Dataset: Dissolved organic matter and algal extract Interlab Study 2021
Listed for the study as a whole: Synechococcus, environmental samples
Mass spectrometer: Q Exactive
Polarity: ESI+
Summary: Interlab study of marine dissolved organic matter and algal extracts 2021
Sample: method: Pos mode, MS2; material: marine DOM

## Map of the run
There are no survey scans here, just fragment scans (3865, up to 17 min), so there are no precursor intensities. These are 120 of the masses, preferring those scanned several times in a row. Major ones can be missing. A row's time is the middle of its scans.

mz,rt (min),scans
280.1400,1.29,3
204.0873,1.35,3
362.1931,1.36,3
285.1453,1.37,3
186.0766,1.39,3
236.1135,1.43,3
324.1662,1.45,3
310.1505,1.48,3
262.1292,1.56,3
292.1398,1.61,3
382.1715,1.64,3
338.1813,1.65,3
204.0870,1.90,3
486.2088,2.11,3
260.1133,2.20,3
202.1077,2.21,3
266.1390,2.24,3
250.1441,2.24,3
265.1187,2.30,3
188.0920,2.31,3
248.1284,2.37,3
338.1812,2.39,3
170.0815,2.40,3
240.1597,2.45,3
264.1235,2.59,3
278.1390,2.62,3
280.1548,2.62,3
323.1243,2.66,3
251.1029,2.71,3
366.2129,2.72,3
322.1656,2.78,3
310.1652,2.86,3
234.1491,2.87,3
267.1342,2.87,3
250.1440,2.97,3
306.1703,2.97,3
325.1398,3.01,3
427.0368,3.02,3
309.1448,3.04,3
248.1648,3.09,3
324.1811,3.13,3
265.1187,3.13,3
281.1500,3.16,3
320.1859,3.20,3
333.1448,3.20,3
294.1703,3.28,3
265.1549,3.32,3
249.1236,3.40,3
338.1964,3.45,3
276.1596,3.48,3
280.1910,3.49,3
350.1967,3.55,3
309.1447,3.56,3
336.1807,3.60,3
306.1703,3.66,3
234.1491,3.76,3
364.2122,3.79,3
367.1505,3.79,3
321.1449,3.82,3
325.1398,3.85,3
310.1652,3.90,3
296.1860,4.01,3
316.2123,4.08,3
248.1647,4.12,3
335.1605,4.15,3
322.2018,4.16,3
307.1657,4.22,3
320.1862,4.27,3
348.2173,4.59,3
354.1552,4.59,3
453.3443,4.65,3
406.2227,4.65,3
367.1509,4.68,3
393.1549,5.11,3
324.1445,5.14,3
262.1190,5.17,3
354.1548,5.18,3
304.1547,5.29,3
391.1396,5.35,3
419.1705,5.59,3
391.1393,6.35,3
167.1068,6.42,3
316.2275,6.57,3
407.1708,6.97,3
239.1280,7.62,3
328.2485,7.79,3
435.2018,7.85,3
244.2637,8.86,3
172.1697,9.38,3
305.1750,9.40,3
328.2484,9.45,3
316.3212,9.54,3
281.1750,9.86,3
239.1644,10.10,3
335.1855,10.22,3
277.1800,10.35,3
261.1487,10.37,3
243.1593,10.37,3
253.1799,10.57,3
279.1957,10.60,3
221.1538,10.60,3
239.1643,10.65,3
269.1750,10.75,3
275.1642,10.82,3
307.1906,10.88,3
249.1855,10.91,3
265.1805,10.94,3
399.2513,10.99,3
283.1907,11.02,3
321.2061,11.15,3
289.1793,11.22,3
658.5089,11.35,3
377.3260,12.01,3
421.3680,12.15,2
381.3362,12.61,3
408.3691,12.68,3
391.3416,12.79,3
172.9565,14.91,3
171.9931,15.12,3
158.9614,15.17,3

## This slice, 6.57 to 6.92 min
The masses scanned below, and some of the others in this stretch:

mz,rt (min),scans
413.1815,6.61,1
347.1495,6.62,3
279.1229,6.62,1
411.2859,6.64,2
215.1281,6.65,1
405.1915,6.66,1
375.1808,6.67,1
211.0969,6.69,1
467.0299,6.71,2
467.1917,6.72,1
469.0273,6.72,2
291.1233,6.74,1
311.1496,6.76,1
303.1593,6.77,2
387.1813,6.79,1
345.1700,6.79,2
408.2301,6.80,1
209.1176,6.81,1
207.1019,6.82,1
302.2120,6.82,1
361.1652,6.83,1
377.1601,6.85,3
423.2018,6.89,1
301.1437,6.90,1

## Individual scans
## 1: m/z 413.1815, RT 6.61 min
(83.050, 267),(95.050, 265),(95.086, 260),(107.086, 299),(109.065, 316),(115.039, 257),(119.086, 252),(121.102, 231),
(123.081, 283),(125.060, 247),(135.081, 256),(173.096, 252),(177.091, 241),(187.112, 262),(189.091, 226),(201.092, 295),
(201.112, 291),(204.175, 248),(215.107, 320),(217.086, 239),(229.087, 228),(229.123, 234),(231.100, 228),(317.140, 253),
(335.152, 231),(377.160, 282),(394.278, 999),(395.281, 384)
Tentative composition C20H29O9+. Another ion of the same compound would help confirm this.
Peak assignments:
- 83.050 = C5H7O+
- 95.050 = C6H7O+
- 95.086 = C7H11+
- 107.086 = C8H11+
- 109.065 = C7H9O+
- 115.039 = C5H7O3+
- 119.086 = C9H11+
- 125.060 = C7H9O2+
- 135.081 = C9H11O+
- 173.096 = C12H13O+
- 177.091 = C11H13O2+
- 187.112 = C13H15O+
- 189.091 = C12H13O2+
- 201.092 = C13H13O2+
- 201.112 = C10H17O4+
- 215.107 = C14H15O2+
- 217.086 = C13H13O3+
- 229.123 = C15H17O2+
- 317.140 = C18H21O5+
- 335.152 = C18H23O6+ loss of C2H6O3
- 377.160 = C20H25O7+ loss of 2 H2O

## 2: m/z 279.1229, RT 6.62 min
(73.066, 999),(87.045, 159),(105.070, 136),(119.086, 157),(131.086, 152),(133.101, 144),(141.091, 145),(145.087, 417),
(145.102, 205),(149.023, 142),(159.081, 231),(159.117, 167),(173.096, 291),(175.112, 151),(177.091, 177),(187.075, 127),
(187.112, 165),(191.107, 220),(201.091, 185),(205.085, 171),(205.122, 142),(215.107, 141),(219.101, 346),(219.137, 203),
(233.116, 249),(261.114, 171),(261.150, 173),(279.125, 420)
Ion C15H19O5+, likely [M+H]+ of C15H18O5; structure open.
Peak assignments:
- 73.066 = C4H9O+
- 87.045 = C4H7O2+
- 105.070 = C8H9+
- 119.086 = C9H11+
- 131.086 = C10H11+
- 141.091 = C8H13O2+
- 145.087 = C7H13O3+
- 145.102 = C11H13+
- 149.023 = C8H5O3+
- 159.081 = C11H11O+
- 159.117 = C12H15+
- 173.096 = C12H13O+
- 175.112 = C12H15O+
- 177.091 = C11H13O2+
- 187.075 = C12H11O2+ loss of C3H8O3
- 187.112 = C13H15O+ loss of C2H4O4
- 191.107 = C12H15O2+ loss of C3H4O3
- 201.091 = C13H13O2+ loss of C2H6O3
- 215.107 = C14H15O2+ loss of CH2O2 + H2O
- 261.114 = C15H17O4+ loss of H2O
- 279.125 = precursor

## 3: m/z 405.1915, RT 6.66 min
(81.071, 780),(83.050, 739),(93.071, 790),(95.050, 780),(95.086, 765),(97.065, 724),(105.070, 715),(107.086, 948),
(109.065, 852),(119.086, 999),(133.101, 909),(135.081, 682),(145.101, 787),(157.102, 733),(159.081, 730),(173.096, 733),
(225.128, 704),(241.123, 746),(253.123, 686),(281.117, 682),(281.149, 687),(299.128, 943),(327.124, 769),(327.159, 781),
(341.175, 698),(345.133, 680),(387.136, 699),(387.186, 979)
Ion C22H29O7+, likely [M+H]+ of C22H28O7; structure open.
Peak assignments:
- 81.071 = C6H9+
- 83.050 = C5H7O+
- 93.071 = C7H9+
- 95.050 = C6H7O+
- 95.086 = C7H11+
- 97.065 = C6H9O+
- 105.070 = C8H9+
- 107.086 = C8H11+
- 109.065 = C7H9O+
- 119.086 = C9H11+
- 135.081 = C9H11O+
- 145.101 = C11H13+
- 157.102 = C12H13+
- 159.081 = C11H11O+
- 173.096 = C12H13O+
- 225.128 = C16H17O+
- 241.123 = C16H17O2+
- 253.123 = C17H17O2+
- 299.128 = C18H19O4+
- 327.124 = C19H19O5+
- 327.159 = C20H23O4+ loss of C2H6O3
- 341.175 = C21H25O4+ loss of CH2O2 + H2O
- 345.133 = C19H21O6+ loss of C3H8O

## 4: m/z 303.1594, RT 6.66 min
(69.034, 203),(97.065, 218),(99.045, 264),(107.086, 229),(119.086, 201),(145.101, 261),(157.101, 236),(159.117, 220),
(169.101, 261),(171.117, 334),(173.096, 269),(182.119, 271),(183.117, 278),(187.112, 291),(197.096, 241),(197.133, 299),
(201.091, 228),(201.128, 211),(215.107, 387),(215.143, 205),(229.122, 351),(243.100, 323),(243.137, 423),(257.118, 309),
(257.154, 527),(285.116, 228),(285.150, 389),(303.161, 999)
Composition C18H23O4+; not identified further.
Peak assignments:
- 69.034 = C4H5O+
- 97.065 = C6H9O+
- 99.045 = C5H7O2+
- 107.086 = C8H11+
- 119.086 = C9H11+
- 145.101 = C11H13+
- 157.101 = C12H13+
- 159.117 = C12H15+
- 169.101 = C13H13+
- 171.117 = C13H15+
- 173.096 = C12H13O+
- 183.117 = C14H15+
- 187.112 = C13H15O+
- 197.096 = C14H13O+
- 197.133 = C15H17+
- 201.091 = C13H13O2+
- 201.128 = C14H17O+
- 215.107 = C14H15O2+ loss of C4H8O2
- 215.143 = C15H19O+ loss of C3H4O3
- 229.122 = C15H17O2+ loss of C3H6O2
- 257.118 = C16H17O3+ loss of C2H6O
- 257.154 = C17H21O2+ loss of CH2O2
- 285.150 = C18H21O3+ loss of H2O
- 303.161 = precursor

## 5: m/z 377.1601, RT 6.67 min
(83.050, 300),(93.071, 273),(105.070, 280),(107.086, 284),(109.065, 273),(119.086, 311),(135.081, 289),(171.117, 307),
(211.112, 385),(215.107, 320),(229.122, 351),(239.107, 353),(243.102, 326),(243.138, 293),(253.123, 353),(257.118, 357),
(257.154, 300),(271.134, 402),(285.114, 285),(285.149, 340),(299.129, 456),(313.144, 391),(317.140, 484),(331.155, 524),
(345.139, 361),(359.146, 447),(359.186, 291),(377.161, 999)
Composition C20H25O7+; not identified further.
Peak assignments:
- 83.050 = C5H7O+
- 93.071 = C7H9+
- 105.070 = C8H9+
- 107.086 = C8H11+
- 109.065 = C7H9O+
- 119.086 = C9H11+
- 135.081 = C9H11O+
- 171.117 = C13H15+
- 211.112 = C15H15O+
- 215.107 = C14H15O2+
- 229.122 = C15H17O2+
- 239.107 = C16H15O2+
- 243.102 = C15H15O3+
- 243.138 = C16H19O2+
- 253.123 = C17H17O2+
- 257.118 = C16H17O3+
- 257.154 = C17H21O2+
- 271.134 = C17H19O3+
- 285.114 = C17H17O4+ loss of C3H8O3
- 285.149 = C18H21O3+ loss of C2H4O4
- 299.129 = C18H19O4+ loss of C2H6O3
- 313.144 = C19H21O4+ loss of CH2O2 + H2O
- 317.140 = C18H21O5+ loss of C2H4O2
- 331.155 = C19H23O5+ loss of CH2O2
- 377.161 = precursor

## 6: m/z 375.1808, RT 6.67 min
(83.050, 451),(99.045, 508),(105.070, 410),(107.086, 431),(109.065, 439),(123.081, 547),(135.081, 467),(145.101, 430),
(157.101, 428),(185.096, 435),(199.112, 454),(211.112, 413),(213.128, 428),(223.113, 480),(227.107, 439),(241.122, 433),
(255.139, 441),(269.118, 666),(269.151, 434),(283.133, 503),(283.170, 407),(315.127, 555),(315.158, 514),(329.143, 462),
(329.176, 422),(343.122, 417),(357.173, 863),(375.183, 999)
Ion C21H27O6+, likely [M+H]+ of C21H26O6; structure open.
Peak assignments:
- 83.050 = C5H7O+
- 99.045 = C5H7O2+
- 105.070 = C8H9+
- 107.086 = C8H11+
- 109.065 = C7H9O+
- 135.081 = C9H11O+
- 157.101 = C12H13+
- 185.096 = C13H13O+
- 199.112 = C14H15O+
- 211.112 = C15H15O+
- 213.128 = C15H17O+
- 223.113 = C16H15O+
- 227.107 = C15H15O2+
- 241.122 = C16H17O2+
- 255.139 = C17H19O2+
- 269.118 = C17H17O3+
- 283.133 = C18H19O3+ loss of C3H8O3
- 283.170 = C19H23O2+ loss of C2H4O4
- 329.176 = C20H25O4+ loss of CH2O2
- 357.173 = C21H25O5+ loss of H2O
- 375.183 = precursor

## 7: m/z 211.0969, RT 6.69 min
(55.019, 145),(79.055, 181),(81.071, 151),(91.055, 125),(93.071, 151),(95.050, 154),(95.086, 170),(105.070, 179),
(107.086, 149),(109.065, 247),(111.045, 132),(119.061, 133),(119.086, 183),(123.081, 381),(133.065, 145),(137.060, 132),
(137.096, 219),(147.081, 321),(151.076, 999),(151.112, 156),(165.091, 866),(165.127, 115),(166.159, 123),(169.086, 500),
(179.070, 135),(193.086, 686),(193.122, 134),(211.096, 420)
Ion C11H15O4+, likely [M+H]+ of C11H14O4; structure open.
Peak assignments:
- 55.019 = C3H3O+
- 79.055 = C6H7+
- 81.071 = C6H9+
- 91.055 = C7H7+
- 93.071 = C7H9+
- 95.050 = C6H7O+
- 95.086 = C7H11+
- 105.070 = C8H9+
- 107.086 = C8H11+
- 109.065 = C7H9O+
- 111.045 = C6H7O2+
- 119.086 = C9H11+ loss of C2H4O4
- 133.065 = C9H9O+ loss of C2H6O3
- 137.060 = C8H9O2+ loss of C3H6O2
- 137.096 = C9H13O+ loss of C2H2O3
- 147.081 = C10H11O+ loss of CH2O2 + H2O
- 151.076 = C9H11O2+ loss of C2H4O2
- 165.091 = C10H13O2+ loss of CH2O2
- 169.086 = C9H13O3+ loss of C2H2O
- 179.070 = C10H11O3+ loss of CH4O
- 193.086 = C11H13O3+ loss of H2O
- 211.096 = precursor

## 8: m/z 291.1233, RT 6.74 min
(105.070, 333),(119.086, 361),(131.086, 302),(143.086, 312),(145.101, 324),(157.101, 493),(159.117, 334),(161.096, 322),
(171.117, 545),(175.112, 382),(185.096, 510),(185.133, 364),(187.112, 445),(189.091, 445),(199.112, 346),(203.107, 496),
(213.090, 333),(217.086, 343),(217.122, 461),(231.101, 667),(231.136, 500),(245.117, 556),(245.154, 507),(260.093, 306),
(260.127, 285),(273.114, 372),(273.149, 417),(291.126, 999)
Ion C16H19O5+, likely [M+H]+ of C16H18O5; structure open.
Peak assignments:
- 105.070 = C8H9+
- 119.086 = C9H11+
- 131.086 = C10H11+
- 143.086 = C11H11+
- 145.101 = C11H13+
- 157.101 = C12H13+
- 159.117 = C12H15+
- 161.096 = C11H13O+
- 171.117 = C13H15+
- 175.112 = C12H15O+
- 185.096 = C13H13O+
- 185.133 = C14H17+
- 187.112 = C13H15O+
- 189.091 = C12H13O2+
- 199.112 = C14H15O+ loss of C2H4O4
- 203.107 = C13H15O2+ loss of C3H4O3
- 217.086 = C13H13O3+ loss of C3H6O2
- 217.122 = C14H17O2+ loss of C2H2O3
- 245.117 = C15H17O3+ loss of CH2O2
- 273.114 = C16H17O4+ loss of H2O
- 291.126 = precursor

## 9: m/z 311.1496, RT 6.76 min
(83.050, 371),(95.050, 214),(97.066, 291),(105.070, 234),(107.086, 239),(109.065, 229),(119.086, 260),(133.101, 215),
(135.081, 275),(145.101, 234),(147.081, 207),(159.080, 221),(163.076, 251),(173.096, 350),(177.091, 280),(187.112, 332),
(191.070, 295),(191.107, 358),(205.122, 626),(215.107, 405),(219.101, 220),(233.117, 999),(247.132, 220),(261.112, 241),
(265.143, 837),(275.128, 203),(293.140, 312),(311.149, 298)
Ion C16H23O6+, likely [M+H]+ of C16H22O6; structure open.
Peak assignments:
- 83.050 = C5H7O+
- 95.050 = C6H7O+
- 97.066 = C6H9O+
- 105.070 = C8H9+
- 107.086 = C8H11+
- 109.065 = C7H9O+
- 119.086 = C9H11+
- 135.081 = C9H11O+
- 145.101 = C11H13+
- 147.081 = C10H11O+
- 159.080 = C11H11O+
- 163.076 = C10H11O2+
- 173.096 = C12H13O+
- 177.091 = C11H13O2+
- 187.112 = C13H15O+
- 191.070 = C11H11O3+
- 191.107 = C12H15O2+
- 205.122 = C13H17O2+
- 215.107 = C14H15O2+
- 219.101 = C13H15O3+ loss of C3H8O3
- 233.117 = C14H17O3+ loss of C2H6O3
- 261.112 = C15H17O4+
- 265.143 = C15H21O4+ loss of CH2O2
- 275.128 = C16H19O4+ loss of 2 H2O
- 293.140 = C16H21O5+ loss of H2O
- 311.149 = precursor

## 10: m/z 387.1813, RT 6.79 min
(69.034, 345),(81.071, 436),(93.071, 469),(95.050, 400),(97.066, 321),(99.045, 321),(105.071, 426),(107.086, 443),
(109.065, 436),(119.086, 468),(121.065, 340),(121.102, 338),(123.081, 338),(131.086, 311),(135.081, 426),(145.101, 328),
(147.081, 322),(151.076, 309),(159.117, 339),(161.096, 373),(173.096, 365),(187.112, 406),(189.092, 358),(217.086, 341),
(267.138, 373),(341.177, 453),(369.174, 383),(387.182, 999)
Composition C22H27O6+; not identified further.
Peak assignments:
- 69.034 = C4H5O+
- 81.071 = C6H9+
- 93.071 = C7H9+
- 95.050 = C6H7O+
- 97.066 = C6H9O+
- 99.045 = C5H7O2+
- 105.071 = C8H9+
- 107.086 = C8H11+
- 109.065 = C7H9O+
- 119.086 = C9H11+
- 121.065 = C8H9O+
- 131.086 = C10H11+
- 135.081 = C9H11O+
- 145.101 = C11H13+
- 147.081 = C10H11O+
- 151.076 = C9H11O2+
- 159.117 = C12H15+
- 161.096 = C11H13O+
- 173.096 = C12H13O+
- 187.112 = C13H15O+
- 189.092 = C12H13O2+
- 217.086 = C13H13O3+
- 267.138 = C18H19O2+
- 341.177 = C21H25O4+ loss of CH2O2
- 387.182 = precursor

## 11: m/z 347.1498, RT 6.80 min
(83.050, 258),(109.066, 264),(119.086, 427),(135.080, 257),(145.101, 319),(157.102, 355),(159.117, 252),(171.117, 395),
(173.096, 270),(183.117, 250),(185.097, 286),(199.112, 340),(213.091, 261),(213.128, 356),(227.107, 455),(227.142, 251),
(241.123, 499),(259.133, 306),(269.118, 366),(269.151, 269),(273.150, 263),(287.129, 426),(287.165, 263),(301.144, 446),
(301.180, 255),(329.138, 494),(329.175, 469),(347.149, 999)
Composition C19H23O6+; not identified further.
Peak assignments:
- 83.050 = C5H7O+
- 109.066 = C7H9O+
- 119.086 = C9H11+
- 135.080 = C9H11O+
- 145.101 = C11H13+
- 157.102 = C12H13+
- 159.117 = C12H15+
- 171.117 = C13H15+
- 173.096 = C12H13O+
- 183.117 = C14H15+
- 185.097 = C13H13O+
- 199.112 = C14H15O+
- 213.091 = C14H13O2+
- 213.128 = C15H17O+
- 227.107 = C15H15O2+
- 241.123 = C16H17O2+
- 259.133 = C16H19O3+ loss of C3H4O3
- 269.118 = C17H17O3+ loss of C2H6O3
- 273.150 = C17H21O3+ loss of C2H2O3
- 287.129 = C17H19O4+ loss of C2H4O2
- 301.144 = C18H21O4+ loss of CH2O2
- 329.138 = C19H21O5+ loss of H2O
- 347.149 = precursor

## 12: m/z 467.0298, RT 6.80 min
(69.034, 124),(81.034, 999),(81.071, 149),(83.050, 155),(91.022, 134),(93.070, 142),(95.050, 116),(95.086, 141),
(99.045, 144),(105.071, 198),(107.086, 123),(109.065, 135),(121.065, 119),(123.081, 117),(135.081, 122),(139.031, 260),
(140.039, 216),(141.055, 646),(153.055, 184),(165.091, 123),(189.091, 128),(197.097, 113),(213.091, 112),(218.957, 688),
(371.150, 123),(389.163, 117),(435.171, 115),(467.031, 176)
Low-mass fragments fit 109.065 C7H9O+, 107.086 C8H11+, 105.071 C8H9+, 99.045 C5H7O2+, 95.086 C7H11+, 95.050 C6H7O+, 93.070 C7H9+, 83.050 C5H7O+, 81.071 C6H9+, 81.034 C5H5O+, 69.034 C4H5O+.

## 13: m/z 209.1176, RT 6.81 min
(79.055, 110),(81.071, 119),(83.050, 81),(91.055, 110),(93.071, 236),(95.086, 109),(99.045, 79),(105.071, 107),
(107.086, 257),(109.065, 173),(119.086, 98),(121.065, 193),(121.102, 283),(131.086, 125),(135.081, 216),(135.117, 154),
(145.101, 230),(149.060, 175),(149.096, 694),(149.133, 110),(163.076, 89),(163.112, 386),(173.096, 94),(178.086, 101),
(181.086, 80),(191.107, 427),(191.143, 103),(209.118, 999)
[M+H-H2O]+ of C12H18O4; a weak lead is 12-hydroxyjasmonic acid, O=C(O)CC1CCC(=O)C1CC=CCCO or something close to it.
Possible structures for C12H18O4 [M+H-H2O]+ (probability):
- 12-hydroxyjasmonic acid, O=C(O)CC1CCC(=O)C1CC=CCCO 0.11
- 4'-hydroxyjasmonic acid, CC(O)C=CCC1C(=O)CCC1CC(=O)O 0.06
- none of these 0.83
Peak assignments:
- 79.055 = C6H7+
- 81.071 = C6H9+
- 83.050 = C5H7O+
- 91.055 = C7H7+
- 93.071 = C7H9+
- 95.086 = C7H11+
- 99.045 = C5H7O2+
- 105.071 = C8H9+
- 107.086 = C8H11+
- 109.065 = C7H9O+
- 119.086 = C9H11+ loss of C3H6O3
- 121.065 = C8H9O+ loss of C4H8O2
- 131.086 = C10H11+ loss of C2H6O3
- 135.081 = C9H11O+ loss of C3H6O2
- 135.117 = C10H15+ loss of C2H2O3
- 145.101 = C11H13+ loss of CH2O2 + H2O
- 149.060 = C9H9O2+ loss of C3H8O
- 149.096 = C10H13O+ loss of C2H4O2
- 163.076 = C10H11O2+ loss of C2H6O
- 163.112 = C11H15O+ loss of CH2O2
- 173.096 = C12H13O+ loss of 2 H2O
- 181.086 = C10H13O3+ loss of C2H4
- 191.107 = C12H15O2+ loss of H2O
- 209.118 = precursor

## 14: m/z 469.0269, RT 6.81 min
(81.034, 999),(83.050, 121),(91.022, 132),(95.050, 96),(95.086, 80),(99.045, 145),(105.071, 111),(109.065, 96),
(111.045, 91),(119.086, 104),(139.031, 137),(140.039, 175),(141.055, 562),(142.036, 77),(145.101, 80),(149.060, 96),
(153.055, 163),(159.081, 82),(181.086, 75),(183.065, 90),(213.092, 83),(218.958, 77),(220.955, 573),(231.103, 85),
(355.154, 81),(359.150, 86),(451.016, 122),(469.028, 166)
Losses from the precursor: H2O to 451.016. Low-mass fragments fit 145.101 C11H13+, 119.086 C9H11+, 111.045 C6H7O2+, 109.065 C7H9O+, 105.071 C8H9+, 99.045 C5H7O2+, 95.086 C7H11+, 95.050 C6H7O+, 83.050 C5H7O+, 81.034 C5H5O+.

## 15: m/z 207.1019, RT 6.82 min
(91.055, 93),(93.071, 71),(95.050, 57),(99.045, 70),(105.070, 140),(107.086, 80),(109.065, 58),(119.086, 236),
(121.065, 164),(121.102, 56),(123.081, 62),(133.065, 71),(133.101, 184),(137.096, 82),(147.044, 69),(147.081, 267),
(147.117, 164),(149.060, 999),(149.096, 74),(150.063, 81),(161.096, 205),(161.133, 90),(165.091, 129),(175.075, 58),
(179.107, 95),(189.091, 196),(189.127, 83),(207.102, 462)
Composition C12H15O3+; not identified further.
Peak assignments:
- 91.055 = C7H7+
- 93.071 = C7H9+
- 95.050 = C6H7O+
- 99.045 = C5H7O2+
- 105.070 = C8H9+
- 107.086 = C8H11+
- 109.065 = C7H9O+ loss of C5H6O2
- 119.086 = C9H11+ loss of C3H4O3
- 121.065 = C8H9O+ loss of C4H6O2
- 133.065 = C9H9O+ loss of C3H6O2
- 137.096 = C9H13O+ loss of C3H2O2
- 147.044 = C9H7O2+ loss of C3H8O
- 147.081 = C10H11O+ loss of C2H4O2
- 149.060 = C9H9O2+ loss of C3H6O
- 149.096 = C10H13O+ loss of C2H2O2
- 161.096 = C11H13O+ loss of CH2O2
- 165.091 = C10H13O2+ loss of C2H2O
- 175.075 = C11H11O2+ loss of CH4O
- 179.107 = C11H15O2+ loss of CO
- 189.091 = C12H13O2+ loss of H2O
- 207.102 = precursor

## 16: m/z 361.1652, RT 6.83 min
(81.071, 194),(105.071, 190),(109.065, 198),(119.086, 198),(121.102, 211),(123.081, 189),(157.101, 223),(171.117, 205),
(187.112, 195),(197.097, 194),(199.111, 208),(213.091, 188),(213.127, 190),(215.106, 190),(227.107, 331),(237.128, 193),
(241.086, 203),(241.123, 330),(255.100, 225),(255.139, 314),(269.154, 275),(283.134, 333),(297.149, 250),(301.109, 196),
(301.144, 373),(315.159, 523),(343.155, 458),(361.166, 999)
Ion C20H25O6+, likely [M+H]+ of C20H24O6; structure open.
Peak assignments:
- 81.071 = C6H9+
- 105.071 = C8H9+
- 109.065 = C7H9O+
- 119.086 = C9H11+
- 157.101 = C12H13+
- 171.117 = C13H15+
- 187.112 = C13H15O+
- 197.097 = C14H13O+
- 199.111 = C14H15O+
- 213.091 = C14H13O2+
- 227.107 = C15H15O2+
- 237.128 = C17H17O+
- 241.086 = C15H13O3+
- 241.123 = C16H17O2+
- 255.139 = C17H19O2+
- 269.154 = C18H21O2+ loss of C2H4O4
- 283.134 = C18H19O3+ loss of C2H6O3
- 297.149 = C19H21O3+ loss of CH2O2 + H2O
- 301.109 = C17H17O5+ loss of C3H8O
- 301.144 = C18H21O4+ loss of C2H4O2
- 315.159 = C19H23O4+ loss of CH2O2
- 343.155 = C20H23O5+ loss of H2O
- 361.166 = precursor

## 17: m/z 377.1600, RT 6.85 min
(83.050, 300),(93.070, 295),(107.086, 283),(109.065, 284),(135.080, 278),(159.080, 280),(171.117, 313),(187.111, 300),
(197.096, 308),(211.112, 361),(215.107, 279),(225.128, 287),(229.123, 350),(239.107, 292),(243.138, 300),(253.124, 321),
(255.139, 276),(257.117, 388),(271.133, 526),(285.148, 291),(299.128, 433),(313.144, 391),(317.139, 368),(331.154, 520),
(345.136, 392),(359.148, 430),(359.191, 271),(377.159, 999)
Composition C20H25O7+; not identified further.
Peak assignments:
- 83.050 = C5H7O+
- 93.070 = C7H9+
- 107.086 = C8H11+
- 109.065 = C7H9O+
- 135.080 = C9H11O+
- 159.080 = C11H11O+
- 171.117 = C13H15+
- 187.111 = C13H15O+
- 197.096 = C14H13O+
- 211.112 = C15H15O+
- 215.107 = C14H15O2+
- 225.128 = C16H17O+
- 229.123 = C15H17O2+
- 239.107 = C16H15O2+
- 243.138 = C16H19O2+
- 253.124 = C17H17O2+
- 255.139 = C17H19O2+
- 257.117 = C16H17O3+
- 271.133 = C17H19O3+
- 285.148 = C18H21O3+ loss of C2H4O4
- 299.128 = C18H19O4+ loss of C2H6O3
- 313.144 = C19H21O4+ loss of CH2O2 + H2O
- 317.139 = C18H21O5+ loss of C2H4O2
- 331.154 = C19H23O5+ loss of CH2O2
- 345.136 = C19H21O6+ loss of CH4O
- 377.159 = precursor

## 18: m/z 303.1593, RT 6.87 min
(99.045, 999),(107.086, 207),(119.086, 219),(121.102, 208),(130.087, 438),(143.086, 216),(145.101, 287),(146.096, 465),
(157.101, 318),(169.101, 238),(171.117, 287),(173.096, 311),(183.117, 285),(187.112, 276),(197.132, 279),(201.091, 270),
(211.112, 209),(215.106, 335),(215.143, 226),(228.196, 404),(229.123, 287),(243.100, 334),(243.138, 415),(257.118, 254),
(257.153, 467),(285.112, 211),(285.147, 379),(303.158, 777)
Composition C18H23O4+; not identified further.
Peak assignments:
- 99.045 = C5H7O2+
- 107.086 = C8H11+
- 119.086 = C9H11+
- 143.086 = C11H11+
- 145.101 = C11H13+
- 157.101 = C12H13+
- 171.117 = C13H15+
- 173.096 = C12H13O+
- 183.117 = C14H15+
- 187.112 = C13H15O+
- 197.132 = C15H17+
- 201.091 = C13H13O2+
- 211.112 = C15H15O+ loss of C3H8O3
- 215.106 = C14H15O2+ loss of C4H8O2
- 215.143 = C15H19O+ loss of C3H4O3
- 229.123 = C15H17O2+ loss of C3H6O2
- 243.138 = C16H19O2+ loss of C2H4O2
- 257.118 = C16H17O3+ loss of C2H6O
- 257.153 = C17H21O2+ loss of CH2O2
- 303.158 = precursor

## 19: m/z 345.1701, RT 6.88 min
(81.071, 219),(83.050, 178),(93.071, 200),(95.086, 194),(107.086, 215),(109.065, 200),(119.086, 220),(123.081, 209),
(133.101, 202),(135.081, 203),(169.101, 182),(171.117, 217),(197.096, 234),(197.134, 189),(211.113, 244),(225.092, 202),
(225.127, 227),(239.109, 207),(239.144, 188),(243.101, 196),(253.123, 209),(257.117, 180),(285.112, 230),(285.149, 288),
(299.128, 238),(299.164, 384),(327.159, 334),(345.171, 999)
Composition C20H25O5+; not identified further.
Peak assignments:
- 81.071 = C6H9+
- 83.050 = C5H7O+
- 93.071 = C7H9+
- 95.086 = C7H11+
- 107.086 = C8H11+
- 109.065 = C7H9O+
- 119.086 = C9H11+
- 135.081 = C9H11O+
- 169.101 = C13H13+
- 171.117 = C13H15+
- 197.096 = C14H13O+
- 197.134 = C15H17+
- 211.113 = C15H15O+
- 225.092 = C15H13O2+
- 225.127 = C16H17O+
- 239.144 = C17H19O+
- 243.101 = C15H15O3+
- 253.123 = C17H17O2+ loss of C3H8O3
- 257.117 = C16H17O3+ loss of C4H8O2
- 285.112 = C17H17O4+ loss of C3H8O
- 285.149 = C18H21O3+ loss of C2H4O2
- 299.128 = C18H19O4+ loss of C2H6O
- 299.164 = C19H23O3+ loss of CH2O2
- 327.159 = C20H23O4+ loss of H2O
- 345.171 = precursor

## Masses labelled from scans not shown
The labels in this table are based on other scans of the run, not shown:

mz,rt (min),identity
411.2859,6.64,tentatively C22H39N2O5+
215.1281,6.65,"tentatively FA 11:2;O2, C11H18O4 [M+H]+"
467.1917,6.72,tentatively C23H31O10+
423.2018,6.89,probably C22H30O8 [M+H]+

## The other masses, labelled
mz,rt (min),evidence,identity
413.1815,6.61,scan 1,tentatively C20H29O9+
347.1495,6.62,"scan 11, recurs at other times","C19H23O6+ (perhaps background, or a peak's tail)"
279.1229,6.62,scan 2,probably C15H18O5 [M+H]+
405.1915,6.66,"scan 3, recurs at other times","probably C22H28O7 [M+H]+ (perhaps background, or a peak's tail)"
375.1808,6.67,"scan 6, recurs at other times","probably C21H26O6 [M+H]+ (perhaps background, or a peak's tail)"
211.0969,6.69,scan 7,probably C11H14O4 [M+H]+
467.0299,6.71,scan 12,unlabelled
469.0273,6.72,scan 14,unlabelled
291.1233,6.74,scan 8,probably C16H18O5 [M+H]+
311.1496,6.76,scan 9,probably C16H22O6 [M+H]+
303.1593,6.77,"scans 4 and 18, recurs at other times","C18H23O4+ (perhaps background, or a peak's tail)"
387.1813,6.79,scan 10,C22H27O6+
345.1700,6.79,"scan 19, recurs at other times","C20H25O5+ (perhaps background, or a peak's tail)"
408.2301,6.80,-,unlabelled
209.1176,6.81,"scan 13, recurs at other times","tentatively 12-hydroxyjasmonic acid or an isomer, C12H18O4 [M+H-H2O]+ (perhaps background, or a peak's tail)"
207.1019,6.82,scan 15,C12H15O3+
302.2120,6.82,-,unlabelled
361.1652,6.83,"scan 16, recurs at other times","probably C20H24O6 [M+H]+ (perhaps background, or a peak's tail)"
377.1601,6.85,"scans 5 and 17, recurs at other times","C20H25O7+ (perhaps background, or a peak's tail)"
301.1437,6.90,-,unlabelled